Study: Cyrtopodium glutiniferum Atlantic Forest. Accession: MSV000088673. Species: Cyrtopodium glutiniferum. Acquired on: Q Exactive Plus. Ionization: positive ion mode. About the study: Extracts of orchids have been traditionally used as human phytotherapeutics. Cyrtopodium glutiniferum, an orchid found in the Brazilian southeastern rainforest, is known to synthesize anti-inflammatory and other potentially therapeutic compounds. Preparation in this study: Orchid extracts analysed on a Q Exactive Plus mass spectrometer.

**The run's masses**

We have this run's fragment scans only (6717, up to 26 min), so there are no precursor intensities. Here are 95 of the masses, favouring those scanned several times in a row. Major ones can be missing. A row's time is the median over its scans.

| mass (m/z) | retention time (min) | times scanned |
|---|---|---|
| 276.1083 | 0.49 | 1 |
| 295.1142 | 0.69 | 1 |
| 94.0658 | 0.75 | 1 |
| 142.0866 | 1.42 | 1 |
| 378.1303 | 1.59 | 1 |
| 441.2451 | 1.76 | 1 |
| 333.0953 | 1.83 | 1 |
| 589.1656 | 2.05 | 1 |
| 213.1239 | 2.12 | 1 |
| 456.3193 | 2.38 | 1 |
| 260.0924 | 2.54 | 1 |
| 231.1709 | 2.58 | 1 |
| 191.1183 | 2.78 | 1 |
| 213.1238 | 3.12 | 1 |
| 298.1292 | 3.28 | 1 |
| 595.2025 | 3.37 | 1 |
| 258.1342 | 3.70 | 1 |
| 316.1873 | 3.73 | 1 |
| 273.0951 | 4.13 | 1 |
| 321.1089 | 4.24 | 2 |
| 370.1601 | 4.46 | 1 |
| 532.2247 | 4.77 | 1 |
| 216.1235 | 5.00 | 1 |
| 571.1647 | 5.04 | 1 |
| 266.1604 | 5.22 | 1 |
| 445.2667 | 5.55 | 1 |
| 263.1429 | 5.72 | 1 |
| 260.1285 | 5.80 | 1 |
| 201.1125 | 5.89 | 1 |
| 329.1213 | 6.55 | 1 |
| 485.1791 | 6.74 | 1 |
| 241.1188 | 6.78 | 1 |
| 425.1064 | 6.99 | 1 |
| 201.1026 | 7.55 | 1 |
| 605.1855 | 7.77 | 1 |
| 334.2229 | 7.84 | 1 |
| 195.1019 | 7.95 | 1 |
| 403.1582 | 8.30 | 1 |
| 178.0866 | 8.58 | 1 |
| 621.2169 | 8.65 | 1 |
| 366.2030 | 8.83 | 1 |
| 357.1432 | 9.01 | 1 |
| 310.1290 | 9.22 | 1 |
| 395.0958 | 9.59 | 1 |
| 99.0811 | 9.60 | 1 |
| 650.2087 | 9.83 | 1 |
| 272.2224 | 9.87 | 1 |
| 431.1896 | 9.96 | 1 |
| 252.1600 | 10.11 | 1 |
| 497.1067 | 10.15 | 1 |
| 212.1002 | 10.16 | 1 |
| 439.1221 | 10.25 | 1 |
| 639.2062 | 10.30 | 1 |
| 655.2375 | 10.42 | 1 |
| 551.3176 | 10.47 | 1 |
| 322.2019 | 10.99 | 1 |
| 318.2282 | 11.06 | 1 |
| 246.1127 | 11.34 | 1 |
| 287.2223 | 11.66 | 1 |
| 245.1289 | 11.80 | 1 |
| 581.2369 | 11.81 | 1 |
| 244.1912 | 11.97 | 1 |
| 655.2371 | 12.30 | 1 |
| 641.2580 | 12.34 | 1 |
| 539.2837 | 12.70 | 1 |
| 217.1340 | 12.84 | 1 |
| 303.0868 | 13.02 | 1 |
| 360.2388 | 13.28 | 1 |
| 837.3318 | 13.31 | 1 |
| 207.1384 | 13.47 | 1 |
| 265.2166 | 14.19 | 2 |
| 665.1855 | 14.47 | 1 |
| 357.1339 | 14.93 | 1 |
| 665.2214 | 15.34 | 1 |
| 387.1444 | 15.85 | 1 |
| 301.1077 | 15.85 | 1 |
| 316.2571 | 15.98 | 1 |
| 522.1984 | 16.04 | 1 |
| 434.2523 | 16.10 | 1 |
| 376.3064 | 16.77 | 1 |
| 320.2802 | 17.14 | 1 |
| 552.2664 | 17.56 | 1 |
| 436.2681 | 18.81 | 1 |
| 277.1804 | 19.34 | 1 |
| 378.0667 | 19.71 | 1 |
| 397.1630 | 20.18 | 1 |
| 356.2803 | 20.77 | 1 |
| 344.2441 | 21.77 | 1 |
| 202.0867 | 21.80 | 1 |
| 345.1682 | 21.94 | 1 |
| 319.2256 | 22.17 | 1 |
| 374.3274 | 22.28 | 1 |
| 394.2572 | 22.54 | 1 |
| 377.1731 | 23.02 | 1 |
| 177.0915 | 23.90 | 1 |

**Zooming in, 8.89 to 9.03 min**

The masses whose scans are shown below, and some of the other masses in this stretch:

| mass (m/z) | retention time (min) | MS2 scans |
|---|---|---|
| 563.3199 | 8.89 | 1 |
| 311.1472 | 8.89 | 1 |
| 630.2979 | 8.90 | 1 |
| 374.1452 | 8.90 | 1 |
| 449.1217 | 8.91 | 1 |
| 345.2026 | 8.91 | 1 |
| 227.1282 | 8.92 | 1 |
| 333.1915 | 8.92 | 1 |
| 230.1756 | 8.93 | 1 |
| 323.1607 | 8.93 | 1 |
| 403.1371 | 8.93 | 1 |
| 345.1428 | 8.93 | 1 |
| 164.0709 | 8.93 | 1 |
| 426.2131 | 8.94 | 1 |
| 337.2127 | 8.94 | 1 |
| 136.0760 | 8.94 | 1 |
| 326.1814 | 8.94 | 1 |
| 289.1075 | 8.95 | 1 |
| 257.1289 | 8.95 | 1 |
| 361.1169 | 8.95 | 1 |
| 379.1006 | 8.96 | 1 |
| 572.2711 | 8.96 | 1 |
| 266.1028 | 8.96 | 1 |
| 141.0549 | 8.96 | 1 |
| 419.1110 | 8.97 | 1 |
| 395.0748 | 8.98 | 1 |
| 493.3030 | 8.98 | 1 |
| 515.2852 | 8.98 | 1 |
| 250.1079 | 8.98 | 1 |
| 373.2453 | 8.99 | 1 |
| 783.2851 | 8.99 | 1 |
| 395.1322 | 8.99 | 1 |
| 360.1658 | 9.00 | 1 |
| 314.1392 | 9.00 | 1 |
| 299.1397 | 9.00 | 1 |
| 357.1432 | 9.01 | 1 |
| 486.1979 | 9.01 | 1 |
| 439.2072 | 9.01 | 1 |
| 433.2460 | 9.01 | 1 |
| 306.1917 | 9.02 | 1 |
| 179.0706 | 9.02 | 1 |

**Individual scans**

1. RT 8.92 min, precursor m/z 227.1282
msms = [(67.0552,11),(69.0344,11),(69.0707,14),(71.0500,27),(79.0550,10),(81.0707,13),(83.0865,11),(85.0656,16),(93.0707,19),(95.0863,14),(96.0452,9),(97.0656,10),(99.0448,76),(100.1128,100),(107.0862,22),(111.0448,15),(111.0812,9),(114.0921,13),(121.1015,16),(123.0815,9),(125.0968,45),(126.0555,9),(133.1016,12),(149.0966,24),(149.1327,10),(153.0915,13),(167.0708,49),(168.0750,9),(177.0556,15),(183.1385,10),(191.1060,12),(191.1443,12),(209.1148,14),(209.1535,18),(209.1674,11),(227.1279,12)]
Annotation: C12H19O4+; most likely C12H18O4 as [M+H]+. No structure assigned.
Assigned peaks: 67.0552: C5H7+ (C7H12O4 lost); 69.0344: C4H5O+ (C8H14O3 lost); 69.0707: C5H9+ (C7H10O4 lost); 71.0500: C4H7O+ (C8H12O3 lost); 79.0550: C6H7+ (C6H12O4 lost); 81.0707: C6H9+ (C6H10O4 lost); 83.0865: C6H11+ (C6H8O4 lost); 85.0656: C5H9O+ (C7H10O3 lost); 93.0707: C7H9+ (C5H10O4 lost); 95.0863: C7H11+ (C5H8O4 lost); 97.0656: C6H9O+ (C6H10O3 lost); 99.0448: C5H7O2+ (C7H12O2 lost); 107.0862: C8H11+ (C4H8O4 lost); 111.0448: C6H7O2+ (C6H12O2 lost); 111.0812: C7H11O+ (C5H8O3 lost); 121.1015: C9H13+ (C3H6O4 lost); 123.0815: C8H11O+ (C4H8O3 lost); 125.0968: C8H13O+ (C4H6O3 lost); 133.1016: C10H13+ (C2H6O4 lost); 149.0966: C10H13O+ (C2H6O3 lost); 149.1327: C11H17+ (CH2O4 lost); 153.0915: C9H13O2+ (C3H6O2 lost); 167.0708: C9H11O3+ (C3H8O lost); 183.1385: C11H19O2+ (CO2 lost); 227.1279: C12H19O4+ (precursor)

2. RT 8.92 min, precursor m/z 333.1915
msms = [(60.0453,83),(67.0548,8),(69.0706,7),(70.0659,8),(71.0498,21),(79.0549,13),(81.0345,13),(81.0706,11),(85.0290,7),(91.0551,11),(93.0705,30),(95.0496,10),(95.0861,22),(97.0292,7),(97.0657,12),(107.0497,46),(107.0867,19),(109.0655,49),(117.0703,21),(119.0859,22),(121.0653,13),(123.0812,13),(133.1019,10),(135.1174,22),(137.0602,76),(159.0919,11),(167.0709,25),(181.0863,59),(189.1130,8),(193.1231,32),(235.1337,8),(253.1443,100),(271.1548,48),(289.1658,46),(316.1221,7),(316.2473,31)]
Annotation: C16H29O7+; most likely C16H28O7 as [M+H]+. No structure assigned.
Assigned peaks: 67.0548: C5H7+; 69.0706: C5H9+; 71.0498: C4H7O+; 79.0549: C6H7+; 81.0345: C5H5O+; 81.0706: C6H9+; 85.0290: C4H5O2+; 91.0551: C7H7+; 93.0705: C7H9+; 95.0496: C6H7O+; 95.0861: C7H11+; 97.0292: C5H5O2+; 97.0657: C6H9O+; 107.0497: C7H7O+; 107.0867: C8H11+; 109.0655: C7H9O+; 117.0703: C9H9+; 119.0859: C9H11+; 121.0653: C8H9O+; 123.0812: C8H11O+; 133.1019: C10H13+; 135.1174: C10H15+ (C6H14O7 lost); 137.0602: C8H9O2+; 167.0709: C9H11O3+; 181.0863: C10H13O3+; 189.1130: C9H17O4+ (C7H12O3 lost); 235.1337: C14H19O3+; 253.1443: C14H21O4+; 271.1548: C14H23O5+ (C2H6O2 lost); 289.1658: C14H25O6+ (C2H4O lost)

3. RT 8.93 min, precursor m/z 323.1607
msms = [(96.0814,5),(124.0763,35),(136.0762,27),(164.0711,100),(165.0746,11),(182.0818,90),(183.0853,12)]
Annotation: Ion formula probably C16H23N2O5+.
Assigned peaks: 96.0814: C6H10N+; 124.0763: C7H10NO+ (C9H13NO4 lost); 136.0762: C8H10NO+ (C8H13NO4 lost); 164.0711: C9H10NO2+ (C7H13NO3 lost); 182.0818: C9H12NO3+ (C7H11NO2 lost)

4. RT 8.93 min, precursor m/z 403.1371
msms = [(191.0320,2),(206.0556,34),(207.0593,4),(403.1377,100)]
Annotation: [M+Na]+ of C19H24O8; a weak lead is COc1cc(C(O)C(CO)Oc2c(OC)cc(CO)cc2OC)ccc1O or something close to it. Class: Dibenzylbutane lignans.
Assigned peaks: 191.0320: C8H8NaO4+; 206.0556: C9H11NaO4+•; 403.1377: C19H24NaO8+ (precursor)
Possible structures for C19H24O8 [M+Na]+ (probability): COc1cc(C(O)C(CO)Oc2c(OC)cc(CO)cc2OC)ccc1O (0.48); other (0.52)

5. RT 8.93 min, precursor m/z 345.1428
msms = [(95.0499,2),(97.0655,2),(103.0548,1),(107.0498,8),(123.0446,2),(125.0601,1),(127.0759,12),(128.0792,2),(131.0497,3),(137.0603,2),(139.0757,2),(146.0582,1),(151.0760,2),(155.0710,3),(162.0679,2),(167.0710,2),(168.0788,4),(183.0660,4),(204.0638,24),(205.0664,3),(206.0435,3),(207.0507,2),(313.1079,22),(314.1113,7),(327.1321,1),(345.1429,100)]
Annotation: By mass alone: 155.0710 C8H11O3+, 127.0759 C7H11O2+, 123.0446 C7H7O2+, 107.0498 C7H7O+, 103.0548 C8H7+, 97.0655 C6H9O+, 95.0499 C6H7O+. Formula: undetermined. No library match.

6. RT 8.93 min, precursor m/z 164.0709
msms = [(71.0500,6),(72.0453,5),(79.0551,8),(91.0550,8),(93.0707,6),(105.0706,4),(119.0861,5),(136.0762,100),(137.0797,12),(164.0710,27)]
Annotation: Composition C9H10NO2+; not identified further.
Assigned peaks: 71.0500: C4H7O+ (C5H3NO lost); 72.0453: C3H6NO+ (C6H4O lost); 79.0551: C6H7+ (C3H3NO2 lost); 91.0550: C7H7+ (C2H3NO2 lost); 93.0707: C7H9+ (C2HNO2 lost); 105.0706: C8H9+ (CHNO2 lost); 136.0762: C8H10NO+ (CO lost); 164.0710: C9H10NO2+ (precursor)
Possible structures for C9H11NO3 [M+H-H2O]+ (probability): Tyrosine, NC(Cc1ccc(O)cc1)C(=O)O (0.15); 2-(2-imino-6-oxocyclohexylidene)propanoic acid, CC(C(=O)O)=C1C(=N)CCCC1=O (0.05); CC(=O)c1c(CO)cnc(C)c1O (0.04); 3-Hydroxyphenylalanine, NC(Cc1cccc(O)c1)C(=O)O (0.03); other (0.73)

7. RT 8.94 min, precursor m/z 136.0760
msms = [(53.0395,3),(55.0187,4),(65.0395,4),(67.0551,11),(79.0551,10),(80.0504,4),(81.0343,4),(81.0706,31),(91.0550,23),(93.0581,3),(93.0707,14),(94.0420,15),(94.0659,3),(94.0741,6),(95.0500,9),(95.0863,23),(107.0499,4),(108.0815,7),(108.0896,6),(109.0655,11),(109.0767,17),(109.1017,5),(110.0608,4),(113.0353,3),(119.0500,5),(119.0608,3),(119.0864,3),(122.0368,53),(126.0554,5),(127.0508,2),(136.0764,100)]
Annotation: Composition C8H10NO+; not identified further.
Assigned peaks: 53.0395: C4H5+ (C4H5NO lost); 55.0187: C3H3O+ (C5H7N lost); 65.0395: C5H5+ (C3H5NO lost); 67.0551: C5H7+ (C3H3NO lost); 79.0551: C6H7+ (C2H3NO lost); 80.0504: C5H6N+ (C3H4O lost); 81.0343: C5H5O+ (C3H5N lost); 81.0706: C6H9+ (C2HNO lost); 91.0550: C7H7+ (CH3NO lost); 93.0707: C7H9+ (HNCO lost); 94.0420: C6H6O+•; 94.0659: C6H8N+ (C2H2O lost); 95.0500: C6H7O+ (C2H3N lost); 107.0499: C7H7O+ (CH3N lost); 108.0815: C7H10N+ (CO lost); 109.0655: C7H9O+ (HCN lost); 110.0608: C6H8NO+ (C2H2 lost); 119.0500: C8H7O+ (NH3 lost); 136.0764: C8H10NO+ (precursor)

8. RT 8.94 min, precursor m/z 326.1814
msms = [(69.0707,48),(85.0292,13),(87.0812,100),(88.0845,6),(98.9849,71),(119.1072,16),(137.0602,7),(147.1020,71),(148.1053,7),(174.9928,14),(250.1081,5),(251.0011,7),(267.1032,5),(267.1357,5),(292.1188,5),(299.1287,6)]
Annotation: C13H28NO8+; most likely C13H24O8 as [M+NH4]+. No structure assigned.
Assigned peaks: 69.0707: C5H9+; 85.0292: C4H5O2+; 87.0812: C5H11O+; 119.1072: C6H15O2+; 137.0602: C8H9O2+; 147.1020: C7H15O3+ (C6H13NO5 lost)

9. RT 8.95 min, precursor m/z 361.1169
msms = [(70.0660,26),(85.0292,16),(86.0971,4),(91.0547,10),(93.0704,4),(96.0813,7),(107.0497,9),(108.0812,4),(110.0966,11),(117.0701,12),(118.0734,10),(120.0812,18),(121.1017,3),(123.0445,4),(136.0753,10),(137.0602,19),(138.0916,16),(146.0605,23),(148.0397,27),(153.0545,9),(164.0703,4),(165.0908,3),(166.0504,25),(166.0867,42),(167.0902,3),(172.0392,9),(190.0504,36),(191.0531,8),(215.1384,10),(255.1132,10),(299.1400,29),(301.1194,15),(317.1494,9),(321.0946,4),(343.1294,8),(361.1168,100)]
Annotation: By mass alone: 166.0504 C8H8NO3+, 148.0397 C8H6NO2+, 146.0605 C9H8NO+, 123.0445 C7H7O2+, 121.1017 C9H13+, 120.0812 C8H10N+, 117.0701 C9H9+, 110.0966 C7H12N+, 108.0812 C7H10N+, 107.0497 C7H7O+, 96.0813 C6H10N+, 93.0704 C7H9+, 91.0547 C7H7+, 86.0971 C5H12N+, 85.0292 C4H5O2+. Commonly read as 120.0812 (phenylalanine immonium), 91.0547 (benzyl or tropylium), though other structures fit. Formula: undetermined. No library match.

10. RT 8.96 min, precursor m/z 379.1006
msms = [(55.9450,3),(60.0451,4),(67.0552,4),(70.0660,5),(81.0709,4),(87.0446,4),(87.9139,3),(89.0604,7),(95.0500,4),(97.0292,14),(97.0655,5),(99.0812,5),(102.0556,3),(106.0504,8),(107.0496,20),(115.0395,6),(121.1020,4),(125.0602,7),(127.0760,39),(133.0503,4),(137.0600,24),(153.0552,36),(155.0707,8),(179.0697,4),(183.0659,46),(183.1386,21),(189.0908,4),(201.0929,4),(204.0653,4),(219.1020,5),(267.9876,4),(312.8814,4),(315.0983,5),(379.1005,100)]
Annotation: By mass alone: 153.0552 C8H9O3+, 133.0503 C5H9O4+, 127.0760 C7H11O2+, 125.0602 C7H9O2+, 121.1020 C9H13+, 115.0395 C5H7O3+, 107.0496 C7H7O+, 106.0504 C3H8NO3+, 102.0556 C4H8NO2+, 99.0812 C6H11O+, 97.0655 C6H9O+, 97.0292 C5H5O2+, 95.0500 C6H7O+, 89.0604 C4H9O2+, 87.0446 C4H7O2+, 60.0451 C2H6NO+. Formula: undetermined. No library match.

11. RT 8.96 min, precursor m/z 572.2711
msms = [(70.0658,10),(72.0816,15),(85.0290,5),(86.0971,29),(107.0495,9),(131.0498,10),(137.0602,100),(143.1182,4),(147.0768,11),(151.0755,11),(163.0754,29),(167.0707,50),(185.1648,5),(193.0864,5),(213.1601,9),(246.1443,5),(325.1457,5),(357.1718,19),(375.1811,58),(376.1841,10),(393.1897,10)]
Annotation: Composition C27H42NO12+; not identified further. Class: Lignan glycosides.
Assigned peaks: 85.0290: C4H5O2+; 107.0495: C7H7O+; 131.0498: C9H7O+; 137.0602: C8H9O2+; 151.0755: C9H11O2+; 163.0754: C10H11O2+; 167.0707: C9H11O3+; 193.0864: C11H13O3+

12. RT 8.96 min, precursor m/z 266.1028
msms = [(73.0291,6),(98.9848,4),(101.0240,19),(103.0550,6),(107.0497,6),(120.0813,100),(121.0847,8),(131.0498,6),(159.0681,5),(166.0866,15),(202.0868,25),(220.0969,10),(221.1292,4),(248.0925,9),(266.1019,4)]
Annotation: Likely N-succinyl-phenylalanine, O=C(O)CCC(=O)NC(Cc1ccccc1)C(=O)O (C13H15NO5, [M+H]+).
Assigned peaks: 73.0291: C3H5O2+ (C10H11NO3 lost); 101.0240: C4H5O3+ from *C(=O)CCC(=O)O; 103.0550: C8H7+ (C5H9NO5 lost); 107.0497: C7H7O+ (C6H9NO4 lost); 120.0813: C8H10N+ phenylalanine immonium; 131.0498: C9H7O+ (C4H9NO4 lost); 166.0866: C9H12NO2+ from *NC(Cc1ccccc1)C(=O)O; 202.0868: C12H12NO2+ (CH2O2 + H2O lost); 248.0925: C13H14NO4+ (H2O lost); 266.1019: C13H16NO5+ (precursor)
Possible structures for C13H15NO5 [M+H]+ (probability): N-succinyl-phenylalanine, O=C(O)CCC(=O)NC(Cc1ccccc1)C(=O)O (0.72); other (0.28)

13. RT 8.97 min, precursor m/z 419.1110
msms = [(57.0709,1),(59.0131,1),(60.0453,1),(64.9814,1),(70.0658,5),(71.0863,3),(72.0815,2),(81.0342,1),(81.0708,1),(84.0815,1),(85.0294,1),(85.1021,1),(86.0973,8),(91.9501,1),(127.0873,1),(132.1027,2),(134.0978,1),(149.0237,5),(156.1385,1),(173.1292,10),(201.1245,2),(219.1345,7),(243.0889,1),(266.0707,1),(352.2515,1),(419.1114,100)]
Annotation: By mass alone: 173.1292 C8H17N2O2+, 149.0237 C8H5O3+, 132.1027 C6H14NO2+, 127.0873 C6H11N2O+, 86.0973 C5H12N+, 85.1021 C6H13+, 85.0294 C4H5O2+, 84.0815 C5H10N+, 81.0708 C6H9+, 81.0342 C5H5O+, 72.0815 C4H10N+, 71.0863 C5H11+, 70.0658 C4H8N+, 59.0131 C2H3O2+. Commonly read as 149.0237 (phthalate), 86.0973 (leucine or isoleucine immonium), 70.0658 (proline immonium), though other structures fit. Formula: undetermined. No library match.

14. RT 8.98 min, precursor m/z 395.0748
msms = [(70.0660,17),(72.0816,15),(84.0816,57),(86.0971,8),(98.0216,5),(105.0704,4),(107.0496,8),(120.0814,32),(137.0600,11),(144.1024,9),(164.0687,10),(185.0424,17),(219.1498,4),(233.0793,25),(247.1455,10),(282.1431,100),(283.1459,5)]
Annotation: By mass alone: 144.1024 C7H14NO2+, 120.0814 C8H10N+, 107.0496 C7H7O+, 86.0971 C5H12N+, 84.0816 C5H10N+, 72.0816 C4H10N+. Commonly read as 120.0814 (phenylalanine immonium), 84.0816 (lysine or pipecolate immonium), though other structures fit. Formula: undetermined. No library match.

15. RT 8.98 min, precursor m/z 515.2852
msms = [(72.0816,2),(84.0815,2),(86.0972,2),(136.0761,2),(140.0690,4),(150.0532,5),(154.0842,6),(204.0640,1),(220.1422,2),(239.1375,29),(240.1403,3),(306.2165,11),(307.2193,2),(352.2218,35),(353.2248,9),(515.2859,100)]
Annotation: C25H40N4NaO6+; most likely C25H40N4O6 as [M+Na]+. No structure assigned. Class: Polypeptides.
Assigned peaks: 72.0816: C4H10N+; 84.0815: C5H10N+; 86.0972: C5H12N+; 136.0761: C8H10NO+; 140.0690: C5H11NNaO2+; 150.0532: C6H9NNaO2+; 154.0842: C6H13NNaO2+; 204.0640: C9H11NNaO3+; 239.1375: C10H20N2NaO3+; 306.2165: C15H29N3NaO2+; 352.2218: C16H31N3NaO4+ (C9H9NO2 lost); 515.2859: C25H40N4NaO6+ (precursor)

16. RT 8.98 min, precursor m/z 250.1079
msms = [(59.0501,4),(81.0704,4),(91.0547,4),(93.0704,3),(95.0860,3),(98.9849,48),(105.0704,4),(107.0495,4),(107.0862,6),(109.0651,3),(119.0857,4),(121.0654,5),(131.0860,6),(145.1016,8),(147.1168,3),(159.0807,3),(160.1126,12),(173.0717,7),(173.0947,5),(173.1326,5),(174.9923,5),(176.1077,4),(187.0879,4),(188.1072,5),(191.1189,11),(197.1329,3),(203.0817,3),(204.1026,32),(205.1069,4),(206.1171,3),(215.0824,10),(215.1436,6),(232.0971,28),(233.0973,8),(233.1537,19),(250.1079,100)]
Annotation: Neutral losses: H2O to 232.0971, CH2O2 to 204.1026, C5H7NO3 to 121.0654. By mass alone: 160.1126 C11H14N+, 145.1016 C11H13+, 131.0860 C10H11+, 121.0654 C8H9O+, 109.0651 C7H9O+, 107.0862 C8H11+, 107.0495 C7H7O+, 105.0704 C8H9+, 95.0860 C7H11+, 93.0704 C7H9+, 91.0547 C7H7+, 81.0704 C6H9+. Formula: undetermined. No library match.

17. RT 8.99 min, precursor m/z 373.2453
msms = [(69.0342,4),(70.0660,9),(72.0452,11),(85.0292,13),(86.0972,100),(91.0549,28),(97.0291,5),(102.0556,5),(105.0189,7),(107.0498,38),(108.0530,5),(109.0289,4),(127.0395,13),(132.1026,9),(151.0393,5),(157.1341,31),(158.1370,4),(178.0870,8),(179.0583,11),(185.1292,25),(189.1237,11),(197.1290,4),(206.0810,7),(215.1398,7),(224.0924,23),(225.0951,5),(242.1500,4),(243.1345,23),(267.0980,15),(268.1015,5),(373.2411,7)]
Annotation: C17H33N4O5+; most likely C17H32N4O5 as [M+H]+. No structure assigned.
Assigned peaks: 69.0342: C4H5O+; 70.0660: C4H8N+; 72.0452: C3H6NO+; 85.0292: C4H5O2+; 86.0972: C5H12N+; 91.0549: C7H7+; 97.0291: C5H5O2+; 102.0556: C4H8NO2+; 105.0189: C3H5O4+; 107.0498: C7H7O+; 109.0289: C6H5O2+; 127.0395: C6H7O3+; 132.1026: C6H14NO2+; 151.0393: C8H7O3+; 157.1341: C8H17N2O+; 178.0870: C10H12NO2+; 185.1292: C9H17N2O2+ (C8H16N2O3 lost); 189.1237: C8H17N2O3+ (C9H16N2O2 lost); 197.1290: C10H17N2O2+ (C7H16N2O3 lost); 215.1398: C10H19N2O3+ (C7H14N2O2 lost); 243.1345: C11H19N2O4+ (C6H14N2O lost)

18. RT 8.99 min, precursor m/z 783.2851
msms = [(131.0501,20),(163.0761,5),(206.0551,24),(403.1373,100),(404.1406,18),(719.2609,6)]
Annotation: Composition C38H48NaO16+; not identified further.

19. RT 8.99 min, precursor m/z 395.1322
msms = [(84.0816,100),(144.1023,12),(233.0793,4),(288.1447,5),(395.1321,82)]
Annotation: By mass alone: 144.1023 C7H14NO2+, 84.0816 C5H10N+. Commonly read as 84.0816 (lysine or pipecolate immonium), though other structures fit. Formula: undetermined. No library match.

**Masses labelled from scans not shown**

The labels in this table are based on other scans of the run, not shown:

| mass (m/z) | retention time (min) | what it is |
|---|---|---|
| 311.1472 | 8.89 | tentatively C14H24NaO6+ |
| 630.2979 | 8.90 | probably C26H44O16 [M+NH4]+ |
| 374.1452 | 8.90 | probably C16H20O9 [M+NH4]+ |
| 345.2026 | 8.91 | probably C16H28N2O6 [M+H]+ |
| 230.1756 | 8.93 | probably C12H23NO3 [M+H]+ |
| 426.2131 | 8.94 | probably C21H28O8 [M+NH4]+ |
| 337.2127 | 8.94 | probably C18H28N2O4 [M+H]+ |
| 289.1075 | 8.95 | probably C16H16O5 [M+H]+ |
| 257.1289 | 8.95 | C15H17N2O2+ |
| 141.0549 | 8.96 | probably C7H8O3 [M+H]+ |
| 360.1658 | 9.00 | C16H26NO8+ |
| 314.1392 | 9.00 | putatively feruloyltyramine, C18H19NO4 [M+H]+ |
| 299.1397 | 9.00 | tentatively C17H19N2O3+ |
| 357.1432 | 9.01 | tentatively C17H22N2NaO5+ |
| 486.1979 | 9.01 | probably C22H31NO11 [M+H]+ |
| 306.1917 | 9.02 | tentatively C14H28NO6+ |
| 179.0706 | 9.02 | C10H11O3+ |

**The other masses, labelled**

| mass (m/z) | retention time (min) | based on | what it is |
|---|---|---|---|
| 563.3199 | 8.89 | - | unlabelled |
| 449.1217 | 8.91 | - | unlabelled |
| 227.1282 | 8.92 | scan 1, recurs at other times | probably C12H18O4 [M+H]+ (perhaps background, or a peak's tail) |
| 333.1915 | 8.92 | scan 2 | probably C16H28O7 [M+H]+ |
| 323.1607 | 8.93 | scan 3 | tentatively C16H23N2O5+ |
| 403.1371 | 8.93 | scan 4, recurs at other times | tentatively COc1cc(C(O)C(CO)Oc2c(OC)cc(CO)cc2OC)ccc1O or an isomer, C19H24O8 [M+Na]+ (perhaps background, or a peak's tail) |
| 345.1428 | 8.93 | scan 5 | unlabelled |
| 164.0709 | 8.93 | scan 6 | C9H10NO2+ |
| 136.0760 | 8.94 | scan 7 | C8H10NO+ |
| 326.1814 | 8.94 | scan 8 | probably C13H24O8 [M+NH4]+ |
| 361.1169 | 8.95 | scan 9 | unlabelled |
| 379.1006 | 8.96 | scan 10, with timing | probably [M+Na]+ of the molecule that gives 374.1452 (C16H20O9) |
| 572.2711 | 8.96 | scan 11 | C27H42NO12+ |
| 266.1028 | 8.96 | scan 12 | likely N-succinyl-phenylalanine, C13H15NO5 [M+H]+ |
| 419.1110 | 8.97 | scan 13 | unlabelled |
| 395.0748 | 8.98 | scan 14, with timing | probably [M+K]+ of the molecule that gives 374.1452 (C16H20O9) |
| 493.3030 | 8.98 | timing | probably [M+H]+ of the molecule that gives 515.2852 (C25H40N4O6) |
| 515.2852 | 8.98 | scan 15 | probably C25H40N4O6 [M+Na]+ |
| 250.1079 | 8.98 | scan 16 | unlabelled |
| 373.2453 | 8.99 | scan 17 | probably C17H32N4O5 [M+H]+ |
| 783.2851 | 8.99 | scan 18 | probably C38H48NaO16+ |
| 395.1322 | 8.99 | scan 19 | unlabelled |
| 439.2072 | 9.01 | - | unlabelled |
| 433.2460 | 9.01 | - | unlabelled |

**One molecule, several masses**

- At 8.90 min, 3 masses probably come from one molecule, C16H20O9: 374.1452 [M+NH4]+, 379.1006 [M+Na]+ and 395.0748 [M+K]+.
- At 8.98 min, 2 masses probably come from one molecule, C25H40N4O6: 515.2852 [M+Na]+ and 493.3030 [M+H]+.